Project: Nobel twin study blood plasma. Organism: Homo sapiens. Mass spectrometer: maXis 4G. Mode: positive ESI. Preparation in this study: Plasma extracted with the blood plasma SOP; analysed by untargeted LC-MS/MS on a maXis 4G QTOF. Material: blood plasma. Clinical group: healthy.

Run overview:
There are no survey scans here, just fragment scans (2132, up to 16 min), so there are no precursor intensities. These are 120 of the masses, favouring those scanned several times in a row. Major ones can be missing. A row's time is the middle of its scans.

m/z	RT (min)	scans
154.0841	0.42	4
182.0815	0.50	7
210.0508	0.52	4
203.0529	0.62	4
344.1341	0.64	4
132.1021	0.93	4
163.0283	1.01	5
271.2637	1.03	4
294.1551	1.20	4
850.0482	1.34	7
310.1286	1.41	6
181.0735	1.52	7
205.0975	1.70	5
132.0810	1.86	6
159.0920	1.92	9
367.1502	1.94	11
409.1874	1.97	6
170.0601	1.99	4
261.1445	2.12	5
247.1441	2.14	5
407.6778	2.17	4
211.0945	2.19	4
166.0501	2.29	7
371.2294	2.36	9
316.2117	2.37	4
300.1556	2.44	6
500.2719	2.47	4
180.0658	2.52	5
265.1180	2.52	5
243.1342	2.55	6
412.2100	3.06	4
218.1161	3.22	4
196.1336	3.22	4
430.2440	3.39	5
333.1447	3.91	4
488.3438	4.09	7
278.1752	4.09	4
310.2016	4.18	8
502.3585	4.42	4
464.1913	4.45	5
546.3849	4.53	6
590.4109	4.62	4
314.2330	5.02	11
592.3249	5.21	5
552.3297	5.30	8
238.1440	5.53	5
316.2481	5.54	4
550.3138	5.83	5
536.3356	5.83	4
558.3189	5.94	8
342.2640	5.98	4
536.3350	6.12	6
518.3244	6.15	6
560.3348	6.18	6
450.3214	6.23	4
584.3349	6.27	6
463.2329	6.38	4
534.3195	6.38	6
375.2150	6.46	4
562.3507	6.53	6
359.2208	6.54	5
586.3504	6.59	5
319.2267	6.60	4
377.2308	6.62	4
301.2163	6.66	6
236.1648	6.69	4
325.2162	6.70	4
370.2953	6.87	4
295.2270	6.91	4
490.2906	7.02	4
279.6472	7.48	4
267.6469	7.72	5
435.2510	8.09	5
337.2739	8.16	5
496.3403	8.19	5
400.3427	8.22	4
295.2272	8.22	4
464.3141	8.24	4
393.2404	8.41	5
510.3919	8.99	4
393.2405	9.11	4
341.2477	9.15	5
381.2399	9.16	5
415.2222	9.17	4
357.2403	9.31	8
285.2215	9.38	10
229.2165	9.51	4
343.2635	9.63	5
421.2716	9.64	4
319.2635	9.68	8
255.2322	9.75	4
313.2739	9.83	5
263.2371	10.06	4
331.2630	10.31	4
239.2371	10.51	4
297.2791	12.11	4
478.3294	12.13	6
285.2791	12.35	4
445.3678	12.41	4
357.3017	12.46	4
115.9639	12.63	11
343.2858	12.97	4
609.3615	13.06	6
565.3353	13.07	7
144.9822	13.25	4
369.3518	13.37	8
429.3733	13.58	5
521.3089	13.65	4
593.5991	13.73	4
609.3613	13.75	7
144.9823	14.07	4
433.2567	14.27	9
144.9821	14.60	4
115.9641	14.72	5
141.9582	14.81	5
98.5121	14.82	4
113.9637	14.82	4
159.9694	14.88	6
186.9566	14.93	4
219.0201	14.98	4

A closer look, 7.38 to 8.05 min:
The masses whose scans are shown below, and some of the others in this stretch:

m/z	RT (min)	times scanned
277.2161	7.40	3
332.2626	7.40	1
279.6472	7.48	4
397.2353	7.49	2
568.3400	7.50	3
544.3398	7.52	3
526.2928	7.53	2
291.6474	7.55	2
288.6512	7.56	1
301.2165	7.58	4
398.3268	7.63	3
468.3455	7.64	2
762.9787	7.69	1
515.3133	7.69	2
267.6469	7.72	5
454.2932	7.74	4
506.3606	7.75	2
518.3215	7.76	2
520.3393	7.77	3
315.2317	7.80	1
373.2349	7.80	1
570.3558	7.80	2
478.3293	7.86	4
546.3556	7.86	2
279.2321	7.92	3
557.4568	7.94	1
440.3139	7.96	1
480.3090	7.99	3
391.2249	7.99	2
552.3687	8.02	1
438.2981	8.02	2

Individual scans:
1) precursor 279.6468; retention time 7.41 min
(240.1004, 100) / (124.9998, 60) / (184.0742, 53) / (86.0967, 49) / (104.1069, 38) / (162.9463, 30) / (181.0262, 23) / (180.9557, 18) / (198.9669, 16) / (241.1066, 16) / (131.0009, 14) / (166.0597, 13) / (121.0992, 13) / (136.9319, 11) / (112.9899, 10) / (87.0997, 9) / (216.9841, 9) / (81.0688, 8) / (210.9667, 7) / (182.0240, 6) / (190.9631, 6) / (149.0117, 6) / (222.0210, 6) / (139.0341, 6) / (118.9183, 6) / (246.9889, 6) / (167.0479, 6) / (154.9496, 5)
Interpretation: No formula scored well. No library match.

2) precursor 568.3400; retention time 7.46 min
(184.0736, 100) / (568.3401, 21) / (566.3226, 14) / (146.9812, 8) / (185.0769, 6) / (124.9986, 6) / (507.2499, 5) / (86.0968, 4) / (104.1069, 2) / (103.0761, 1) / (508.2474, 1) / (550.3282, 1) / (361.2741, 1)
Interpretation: The ion is C30H51NO7P+. Class: Glycerophospholipids.
Peak assignments:
568.3401: C30H51NO7P+ (precursor)
184.0736: C5H15NO4P+
86.0968: C5H12N+

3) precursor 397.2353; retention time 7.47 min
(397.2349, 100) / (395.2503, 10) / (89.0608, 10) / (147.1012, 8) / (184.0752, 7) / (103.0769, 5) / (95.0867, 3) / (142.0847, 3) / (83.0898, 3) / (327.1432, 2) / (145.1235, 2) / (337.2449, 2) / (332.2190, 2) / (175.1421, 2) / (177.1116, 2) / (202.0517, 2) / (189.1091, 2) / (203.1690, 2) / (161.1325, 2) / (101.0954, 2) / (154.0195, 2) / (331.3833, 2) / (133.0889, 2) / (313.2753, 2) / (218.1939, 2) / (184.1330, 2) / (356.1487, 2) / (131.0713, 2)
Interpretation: Low-mass fragments fit 161.1325 C12H17+. No formula scored well. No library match.

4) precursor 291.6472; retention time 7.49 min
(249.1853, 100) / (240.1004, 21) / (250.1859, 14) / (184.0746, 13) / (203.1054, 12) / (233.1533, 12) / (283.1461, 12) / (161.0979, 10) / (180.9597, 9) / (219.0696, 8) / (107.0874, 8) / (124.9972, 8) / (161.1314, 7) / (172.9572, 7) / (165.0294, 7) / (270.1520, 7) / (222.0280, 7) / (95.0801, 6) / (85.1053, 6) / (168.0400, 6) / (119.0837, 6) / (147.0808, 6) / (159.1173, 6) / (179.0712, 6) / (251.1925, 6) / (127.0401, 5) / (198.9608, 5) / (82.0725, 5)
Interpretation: No formula scored well. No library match.

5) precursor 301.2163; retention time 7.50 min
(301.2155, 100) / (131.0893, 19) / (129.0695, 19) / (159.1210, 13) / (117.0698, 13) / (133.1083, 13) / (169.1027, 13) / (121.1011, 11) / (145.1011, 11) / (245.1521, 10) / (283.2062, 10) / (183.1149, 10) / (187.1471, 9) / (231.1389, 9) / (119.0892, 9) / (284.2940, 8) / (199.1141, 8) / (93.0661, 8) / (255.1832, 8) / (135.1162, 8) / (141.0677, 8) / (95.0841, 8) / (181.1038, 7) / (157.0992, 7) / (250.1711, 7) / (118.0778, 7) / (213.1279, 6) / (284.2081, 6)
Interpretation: The ion is C20H29O2+.

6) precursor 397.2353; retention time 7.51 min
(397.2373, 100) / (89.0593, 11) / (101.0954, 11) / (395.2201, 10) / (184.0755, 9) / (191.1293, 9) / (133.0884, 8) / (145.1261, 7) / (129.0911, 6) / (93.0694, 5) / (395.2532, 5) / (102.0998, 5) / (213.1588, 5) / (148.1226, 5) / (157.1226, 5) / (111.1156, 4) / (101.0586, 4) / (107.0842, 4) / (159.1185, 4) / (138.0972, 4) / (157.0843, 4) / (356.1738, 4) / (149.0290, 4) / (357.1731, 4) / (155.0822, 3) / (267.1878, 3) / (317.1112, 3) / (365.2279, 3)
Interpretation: Low-mass fragments fit 157.1226 C9H17O2+, 155.0822 C7H11N2O2+, 129.0911 C7H13O2+, 93.0694 C7H9+, 89.0593 C4H9O2+. Often a marker: 89.0593 (polyethylene glycol unit); isomers are possible. No formula scored well. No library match.

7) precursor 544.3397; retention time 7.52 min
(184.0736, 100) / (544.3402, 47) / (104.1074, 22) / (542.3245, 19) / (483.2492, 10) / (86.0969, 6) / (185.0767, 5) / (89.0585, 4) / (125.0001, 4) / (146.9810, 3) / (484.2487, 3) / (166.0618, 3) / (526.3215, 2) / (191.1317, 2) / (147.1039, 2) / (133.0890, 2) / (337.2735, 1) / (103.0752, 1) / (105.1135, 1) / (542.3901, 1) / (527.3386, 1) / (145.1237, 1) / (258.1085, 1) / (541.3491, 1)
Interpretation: Likely the lipid LPC 20:4 (C28H50NO7P, [M+H]+).
Peak assignments:
544.3402: C28H51NO7P+ (precursor)
184.0736: C5H15NO4P+
125.0001: C2H6O4P+
104.1074: C5H14NO+
86.0969: C5H12N+

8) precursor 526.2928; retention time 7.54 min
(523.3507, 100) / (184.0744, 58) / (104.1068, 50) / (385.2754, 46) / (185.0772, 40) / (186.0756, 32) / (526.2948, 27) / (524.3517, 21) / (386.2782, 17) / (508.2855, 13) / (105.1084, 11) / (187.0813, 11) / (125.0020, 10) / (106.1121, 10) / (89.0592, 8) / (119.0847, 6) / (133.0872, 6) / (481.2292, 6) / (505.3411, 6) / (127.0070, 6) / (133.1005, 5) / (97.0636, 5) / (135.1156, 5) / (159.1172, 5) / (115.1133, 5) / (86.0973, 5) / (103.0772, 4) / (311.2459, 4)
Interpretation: Best ion formula, uncertain: C27H45NO7P+.

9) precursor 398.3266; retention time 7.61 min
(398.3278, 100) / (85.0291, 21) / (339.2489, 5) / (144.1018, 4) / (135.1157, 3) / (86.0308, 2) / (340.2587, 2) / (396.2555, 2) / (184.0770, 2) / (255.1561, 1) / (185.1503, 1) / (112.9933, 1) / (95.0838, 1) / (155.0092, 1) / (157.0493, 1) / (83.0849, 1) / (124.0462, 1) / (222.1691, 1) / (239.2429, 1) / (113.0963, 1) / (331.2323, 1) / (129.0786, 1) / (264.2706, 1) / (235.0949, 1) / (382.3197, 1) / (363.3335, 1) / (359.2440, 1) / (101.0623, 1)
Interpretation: The ion is C23H44NO4+. A better scan would help confirm this.
Peak assignments:
398.3278: C23H44NO4+ (precursor)
222.1691: C10H24NO4+
157.0493: C7H9O4+
144.1018: C7H14NO2+
113.0963: C7H13O+
85.0291: C4H5O2+
83.0849: C6H11+

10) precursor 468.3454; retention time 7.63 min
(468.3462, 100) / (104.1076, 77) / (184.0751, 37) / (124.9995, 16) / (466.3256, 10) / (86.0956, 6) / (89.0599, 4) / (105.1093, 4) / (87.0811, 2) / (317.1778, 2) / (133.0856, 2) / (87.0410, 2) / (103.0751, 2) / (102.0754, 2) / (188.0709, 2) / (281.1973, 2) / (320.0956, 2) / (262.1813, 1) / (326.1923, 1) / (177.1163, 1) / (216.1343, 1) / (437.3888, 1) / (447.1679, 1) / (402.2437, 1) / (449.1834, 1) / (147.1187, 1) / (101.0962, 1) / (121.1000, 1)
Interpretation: A weak lead: LPC O-15:0, C23H50NO6P, [M+H]+.
Peak assignments:
468.3462: C23H51NO6P+ (precursor)
124.9995: C2H6O4P+
104.1076: C5H14NO+
86.0956: C5H12N+

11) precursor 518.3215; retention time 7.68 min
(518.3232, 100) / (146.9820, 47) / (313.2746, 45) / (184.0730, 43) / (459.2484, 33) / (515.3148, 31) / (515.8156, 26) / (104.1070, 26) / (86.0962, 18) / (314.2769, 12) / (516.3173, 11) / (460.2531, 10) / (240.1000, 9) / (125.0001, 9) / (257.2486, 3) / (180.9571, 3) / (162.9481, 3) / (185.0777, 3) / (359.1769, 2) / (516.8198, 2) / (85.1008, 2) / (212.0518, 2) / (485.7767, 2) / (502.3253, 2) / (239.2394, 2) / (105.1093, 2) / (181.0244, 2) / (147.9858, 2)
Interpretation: The ion is C24H50NNaO7P+. Class: Glycerophospholipids.
Peak assignments:
459.2484: C21H41NaO7P+ (C3H9N lost)
313.2746: C19H37O3+
257.2486: C16H33O2+
181.0244: C3H11NaO5P+
146.9820: C2H5NaO4P+
104.1070: C5H14NO+
86.0962: C5H12N+
85.1008: C6H13+

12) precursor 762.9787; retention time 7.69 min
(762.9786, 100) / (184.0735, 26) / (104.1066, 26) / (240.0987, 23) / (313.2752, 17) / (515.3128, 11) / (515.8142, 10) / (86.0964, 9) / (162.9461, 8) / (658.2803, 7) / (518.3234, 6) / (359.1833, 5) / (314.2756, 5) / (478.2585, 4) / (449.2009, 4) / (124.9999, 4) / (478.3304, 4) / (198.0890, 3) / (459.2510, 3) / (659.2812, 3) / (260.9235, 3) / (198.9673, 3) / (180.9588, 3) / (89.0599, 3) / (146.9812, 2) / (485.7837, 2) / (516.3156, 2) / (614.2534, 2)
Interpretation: Low-mass fragments fit 104.1066 C5H14NO+, 89.0599 C4H9O2+, 86.0964 C5H12N+. Often a marker: 104.1066 (choline); isomers are possible. No formula scored well. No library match.

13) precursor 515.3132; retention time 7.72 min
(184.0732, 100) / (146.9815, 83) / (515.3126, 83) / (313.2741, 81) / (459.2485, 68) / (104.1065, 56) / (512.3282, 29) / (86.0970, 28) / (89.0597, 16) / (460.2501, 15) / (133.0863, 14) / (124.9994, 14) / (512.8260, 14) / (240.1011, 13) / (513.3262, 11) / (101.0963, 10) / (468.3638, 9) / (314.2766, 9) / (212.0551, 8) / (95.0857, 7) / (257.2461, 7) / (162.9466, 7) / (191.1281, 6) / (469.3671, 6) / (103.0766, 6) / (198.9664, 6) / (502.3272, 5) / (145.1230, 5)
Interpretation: Low-mass fragments fit 133.0863 C6H13O3+, 104.1065 C5H14NO+, 101.0963 C6H13O+, 95.0857 C7H11+, 89.0597 C4H9O2+, 86.0970 C5H12N+. Often a marker: 104.1065 (choline), 89.0597 (polyethylene glycol unit); isomers are possible. No formula scored well. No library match.

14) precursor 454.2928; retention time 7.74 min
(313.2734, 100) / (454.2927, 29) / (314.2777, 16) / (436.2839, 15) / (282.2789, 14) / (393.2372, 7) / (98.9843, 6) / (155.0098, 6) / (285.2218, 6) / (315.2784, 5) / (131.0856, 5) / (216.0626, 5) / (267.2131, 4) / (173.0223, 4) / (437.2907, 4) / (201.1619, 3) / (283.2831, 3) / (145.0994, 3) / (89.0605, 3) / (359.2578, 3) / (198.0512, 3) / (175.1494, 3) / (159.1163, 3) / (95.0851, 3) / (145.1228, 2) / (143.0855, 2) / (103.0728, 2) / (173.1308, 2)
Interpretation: [M+H]+ of LPE 16:0, C21H44NO7P (rule-based lipid annotation).
Peak assignments:
454.2927: C21H45NO7P+ (precursor)
436.2839: C21H43NO6P+ (H2O lost)
313.2734: C19H37O3+
285.2218: C20H29O+
282.2789: C18H36NO+
216.0626: C5H15NO6P+
155.0098: C3H8O5P+
131.0856: C10H11+
98.9843: H4O4P+

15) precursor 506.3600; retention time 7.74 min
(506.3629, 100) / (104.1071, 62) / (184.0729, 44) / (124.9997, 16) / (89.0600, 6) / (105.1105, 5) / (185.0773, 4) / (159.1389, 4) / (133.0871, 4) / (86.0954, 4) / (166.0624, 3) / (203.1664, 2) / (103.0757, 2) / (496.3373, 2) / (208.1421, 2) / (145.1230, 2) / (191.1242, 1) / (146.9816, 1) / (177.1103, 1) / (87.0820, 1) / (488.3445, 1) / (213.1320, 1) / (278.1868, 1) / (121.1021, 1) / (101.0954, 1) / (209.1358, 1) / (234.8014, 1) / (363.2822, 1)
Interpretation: Lipid LPC O-18:2 (C26H52NO6P, [M+H]+); chains and positions are not fixed.
Peak assignments:
506.3629: C26H53NO6P+ (precursor)
184.0729: C5H15NO4P+
166.0624: C5H13NO3P+
159.1389: C9H19O2+
124.9997: C2H6O4P+
104.1071: C5H14NO+

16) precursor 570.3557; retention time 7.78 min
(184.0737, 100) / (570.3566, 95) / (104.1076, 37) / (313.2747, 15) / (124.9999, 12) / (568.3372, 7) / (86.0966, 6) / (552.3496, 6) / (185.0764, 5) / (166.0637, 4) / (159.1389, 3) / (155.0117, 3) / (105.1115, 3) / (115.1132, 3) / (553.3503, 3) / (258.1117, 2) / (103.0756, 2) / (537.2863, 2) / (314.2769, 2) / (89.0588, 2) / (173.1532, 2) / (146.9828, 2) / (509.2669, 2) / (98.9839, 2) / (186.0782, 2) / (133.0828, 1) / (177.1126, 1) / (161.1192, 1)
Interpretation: [M+H]+ of LPC 22:5, C30H52NO7P (rule-based lipid annotation).
Peak assignments:
570.3566: C30H53NO7P+ (precursor)
313.2747: C19H37O3+
184.0737: C5H15NO4P+
166.0637: C5H13NO3P+
124.9999: C2H6O4P+
104.1076: C5H14NO+
86.0966: C5H12N+

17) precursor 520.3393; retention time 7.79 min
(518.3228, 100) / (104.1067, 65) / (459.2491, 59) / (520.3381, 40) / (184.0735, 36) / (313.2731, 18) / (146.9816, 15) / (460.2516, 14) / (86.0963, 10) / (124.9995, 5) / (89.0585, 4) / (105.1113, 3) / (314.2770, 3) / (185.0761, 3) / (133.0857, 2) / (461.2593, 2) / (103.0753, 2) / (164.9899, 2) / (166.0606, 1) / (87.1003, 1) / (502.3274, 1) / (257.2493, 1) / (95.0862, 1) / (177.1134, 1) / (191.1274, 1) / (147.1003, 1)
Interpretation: The ion is C26H51NO7P+.

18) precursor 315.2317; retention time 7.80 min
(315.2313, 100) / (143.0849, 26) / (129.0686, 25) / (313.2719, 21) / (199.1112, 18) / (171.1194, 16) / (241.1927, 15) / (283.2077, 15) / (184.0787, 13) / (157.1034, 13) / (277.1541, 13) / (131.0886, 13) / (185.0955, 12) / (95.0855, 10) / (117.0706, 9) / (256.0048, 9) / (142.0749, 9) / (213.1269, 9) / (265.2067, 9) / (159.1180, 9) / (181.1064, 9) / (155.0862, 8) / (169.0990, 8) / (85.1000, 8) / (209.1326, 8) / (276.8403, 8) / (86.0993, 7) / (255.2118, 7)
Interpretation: The ion is C21H31O2+.

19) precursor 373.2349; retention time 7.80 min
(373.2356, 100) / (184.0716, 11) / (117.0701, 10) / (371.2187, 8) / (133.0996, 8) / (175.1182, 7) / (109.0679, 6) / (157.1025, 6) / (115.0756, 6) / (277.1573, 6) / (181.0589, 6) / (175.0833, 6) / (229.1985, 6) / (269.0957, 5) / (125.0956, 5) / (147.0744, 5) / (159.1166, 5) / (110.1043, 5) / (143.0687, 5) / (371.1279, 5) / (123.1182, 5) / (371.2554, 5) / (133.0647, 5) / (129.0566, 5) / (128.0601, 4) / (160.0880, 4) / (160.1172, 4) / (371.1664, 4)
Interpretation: Low-mass fragments fit 159.1166 C12H15+, 117.0701 C9H9+, 115.0756 C6H11O2+. No formula scored well. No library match.

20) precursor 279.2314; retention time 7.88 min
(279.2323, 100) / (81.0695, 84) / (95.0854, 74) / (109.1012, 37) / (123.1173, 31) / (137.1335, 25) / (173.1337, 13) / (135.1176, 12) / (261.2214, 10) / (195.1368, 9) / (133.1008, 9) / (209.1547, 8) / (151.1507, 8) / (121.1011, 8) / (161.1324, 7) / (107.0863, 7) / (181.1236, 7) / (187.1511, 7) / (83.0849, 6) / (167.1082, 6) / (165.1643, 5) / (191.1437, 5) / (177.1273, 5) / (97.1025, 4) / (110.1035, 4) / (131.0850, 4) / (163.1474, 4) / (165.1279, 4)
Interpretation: Likely the lipid FA 18:3 (C18H30O2, [M+H]+).
Peak assignments:
279.2323: C18H31O2+ (precursor)
261.2214: C18H29O+ (H2O lost)
191.1437: C13H19O+ (C5H12O lost)
177.1273: C12H17O+
165.1643: C12H21+
165.1279: C11H17O+
163.1474: C12H19+
161.1324: C12H17+
137.1335: C10H17+
135.1176: C10H15+
133.1008: C10H13+
131.0850: C10H11+
123.1173: C9H15+
121.1011: C9H13+
109.1012: C8H13+
107.0863: C8H11+
95.0854: C7H11+
83.0849: C6H11+
81.0695: C6H9+

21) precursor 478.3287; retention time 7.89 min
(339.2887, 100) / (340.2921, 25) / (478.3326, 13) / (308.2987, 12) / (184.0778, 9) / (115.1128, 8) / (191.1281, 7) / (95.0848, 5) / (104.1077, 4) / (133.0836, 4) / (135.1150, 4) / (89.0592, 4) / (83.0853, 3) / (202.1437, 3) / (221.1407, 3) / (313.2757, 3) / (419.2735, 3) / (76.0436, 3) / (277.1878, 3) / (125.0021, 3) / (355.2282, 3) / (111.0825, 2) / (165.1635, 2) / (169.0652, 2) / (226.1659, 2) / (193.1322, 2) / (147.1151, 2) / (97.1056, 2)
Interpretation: Likely the lipid LPC 16:0 (C24H50NO7P, [M+H-H2O]+). A better scan would help confirm this.
Peak assignments:
478.3326: C24H49NO6P+ (precursor)
339.2887: C21H39O3+
115.1128: C7H15O+
104.1077: C5H14NO+
95.0848: C7H11+

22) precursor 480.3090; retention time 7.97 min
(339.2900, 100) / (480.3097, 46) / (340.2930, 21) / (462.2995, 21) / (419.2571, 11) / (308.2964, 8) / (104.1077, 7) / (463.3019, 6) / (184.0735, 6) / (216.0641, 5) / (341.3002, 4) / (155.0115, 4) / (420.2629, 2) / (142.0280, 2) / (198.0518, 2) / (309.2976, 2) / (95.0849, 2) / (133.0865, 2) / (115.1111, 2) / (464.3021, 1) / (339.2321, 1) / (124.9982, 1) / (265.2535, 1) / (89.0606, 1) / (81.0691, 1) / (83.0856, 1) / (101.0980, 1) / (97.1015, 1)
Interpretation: The ion is C23H47NO7P+.
Peak assignments:
480.3097: C23H47NO7P+ (precursor)
462.2995: C23H45NO6P+ (H2O lost)
419.2571: C21H40O6P+ (C2H7NO lost)
339.2900: C21H39O3+
216.0641: C5H15NO6P+
184.0735: C5H15NO4P+
104.1077: C5H14NO+

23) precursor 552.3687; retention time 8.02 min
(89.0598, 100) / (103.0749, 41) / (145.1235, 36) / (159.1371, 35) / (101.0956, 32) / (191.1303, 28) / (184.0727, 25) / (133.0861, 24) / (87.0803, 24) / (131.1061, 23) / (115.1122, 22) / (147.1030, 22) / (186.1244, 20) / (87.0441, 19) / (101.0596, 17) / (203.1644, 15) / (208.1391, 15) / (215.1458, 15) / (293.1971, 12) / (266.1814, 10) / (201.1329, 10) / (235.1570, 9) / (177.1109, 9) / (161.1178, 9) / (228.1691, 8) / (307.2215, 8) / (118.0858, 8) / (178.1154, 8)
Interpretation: Low-mass fragments fit 161.1178 C8H17O3+, 133.0861 C6H13O3+, 118.0858 C5H12NO2+, 115.1122 C7H15O+, 101.0596 C5H9O2+, 89.0598 C4H9O2+, 87.0803 C5H11O+, 87.0441 C4H7O2+. Often a marker: 133.0861 (polyethylene glycol unit), 89.0598 (polyethylene glycol unit); isomers are possible. No formula scored well. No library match.

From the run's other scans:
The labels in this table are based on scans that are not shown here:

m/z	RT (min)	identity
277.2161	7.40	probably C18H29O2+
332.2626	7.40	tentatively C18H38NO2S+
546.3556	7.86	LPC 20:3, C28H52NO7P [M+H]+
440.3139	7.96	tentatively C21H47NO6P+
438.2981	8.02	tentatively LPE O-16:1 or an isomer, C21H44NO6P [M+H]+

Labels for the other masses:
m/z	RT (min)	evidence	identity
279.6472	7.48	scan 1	not assigned
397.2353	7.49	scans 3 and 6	not assigned
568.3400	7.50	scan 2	C30H51NO7P+
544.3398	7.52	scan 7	likely LPC 20:4, C28H50NO7P [M+H]+
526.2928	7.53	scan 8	tentatively C27H45NO7P+
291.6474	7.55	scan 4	not assigned
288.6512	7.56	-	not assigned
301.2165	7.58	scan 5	probably C20H29O2+
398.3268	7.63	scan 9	probably C23H44NO4+
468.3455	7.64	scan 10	tentatively LPC O-15:0, C23H50NO6P [M+H]+
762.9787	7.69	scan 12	not assigned
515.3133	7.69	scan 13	not assigned
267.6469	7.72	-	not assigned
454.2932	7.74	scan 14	LPE 16:0, C21H44NO7P [M+H]+
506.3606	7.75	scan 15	LPC O-18:2, C26H52NO6P [M+H]+
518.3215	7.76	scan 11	C24H50NNaO7P+
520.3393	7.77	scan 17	probably C26H51NO7P+
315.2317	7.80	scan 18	probably C21H31O2+
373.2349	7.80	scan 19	not assigned
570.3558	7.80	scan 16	LPC 22:5, C30H52NO7P [M+H]+
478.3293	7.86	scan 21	likely LPC 16:0, C24H50NO7P [M+H-H2O]+
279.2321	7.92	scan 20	likely FA 18:3, C18H30O2 [M+H]+
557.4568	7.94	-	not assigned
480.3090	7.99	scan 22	C23H47NO7P+
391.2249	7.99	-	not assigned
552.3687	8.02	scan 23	not assigned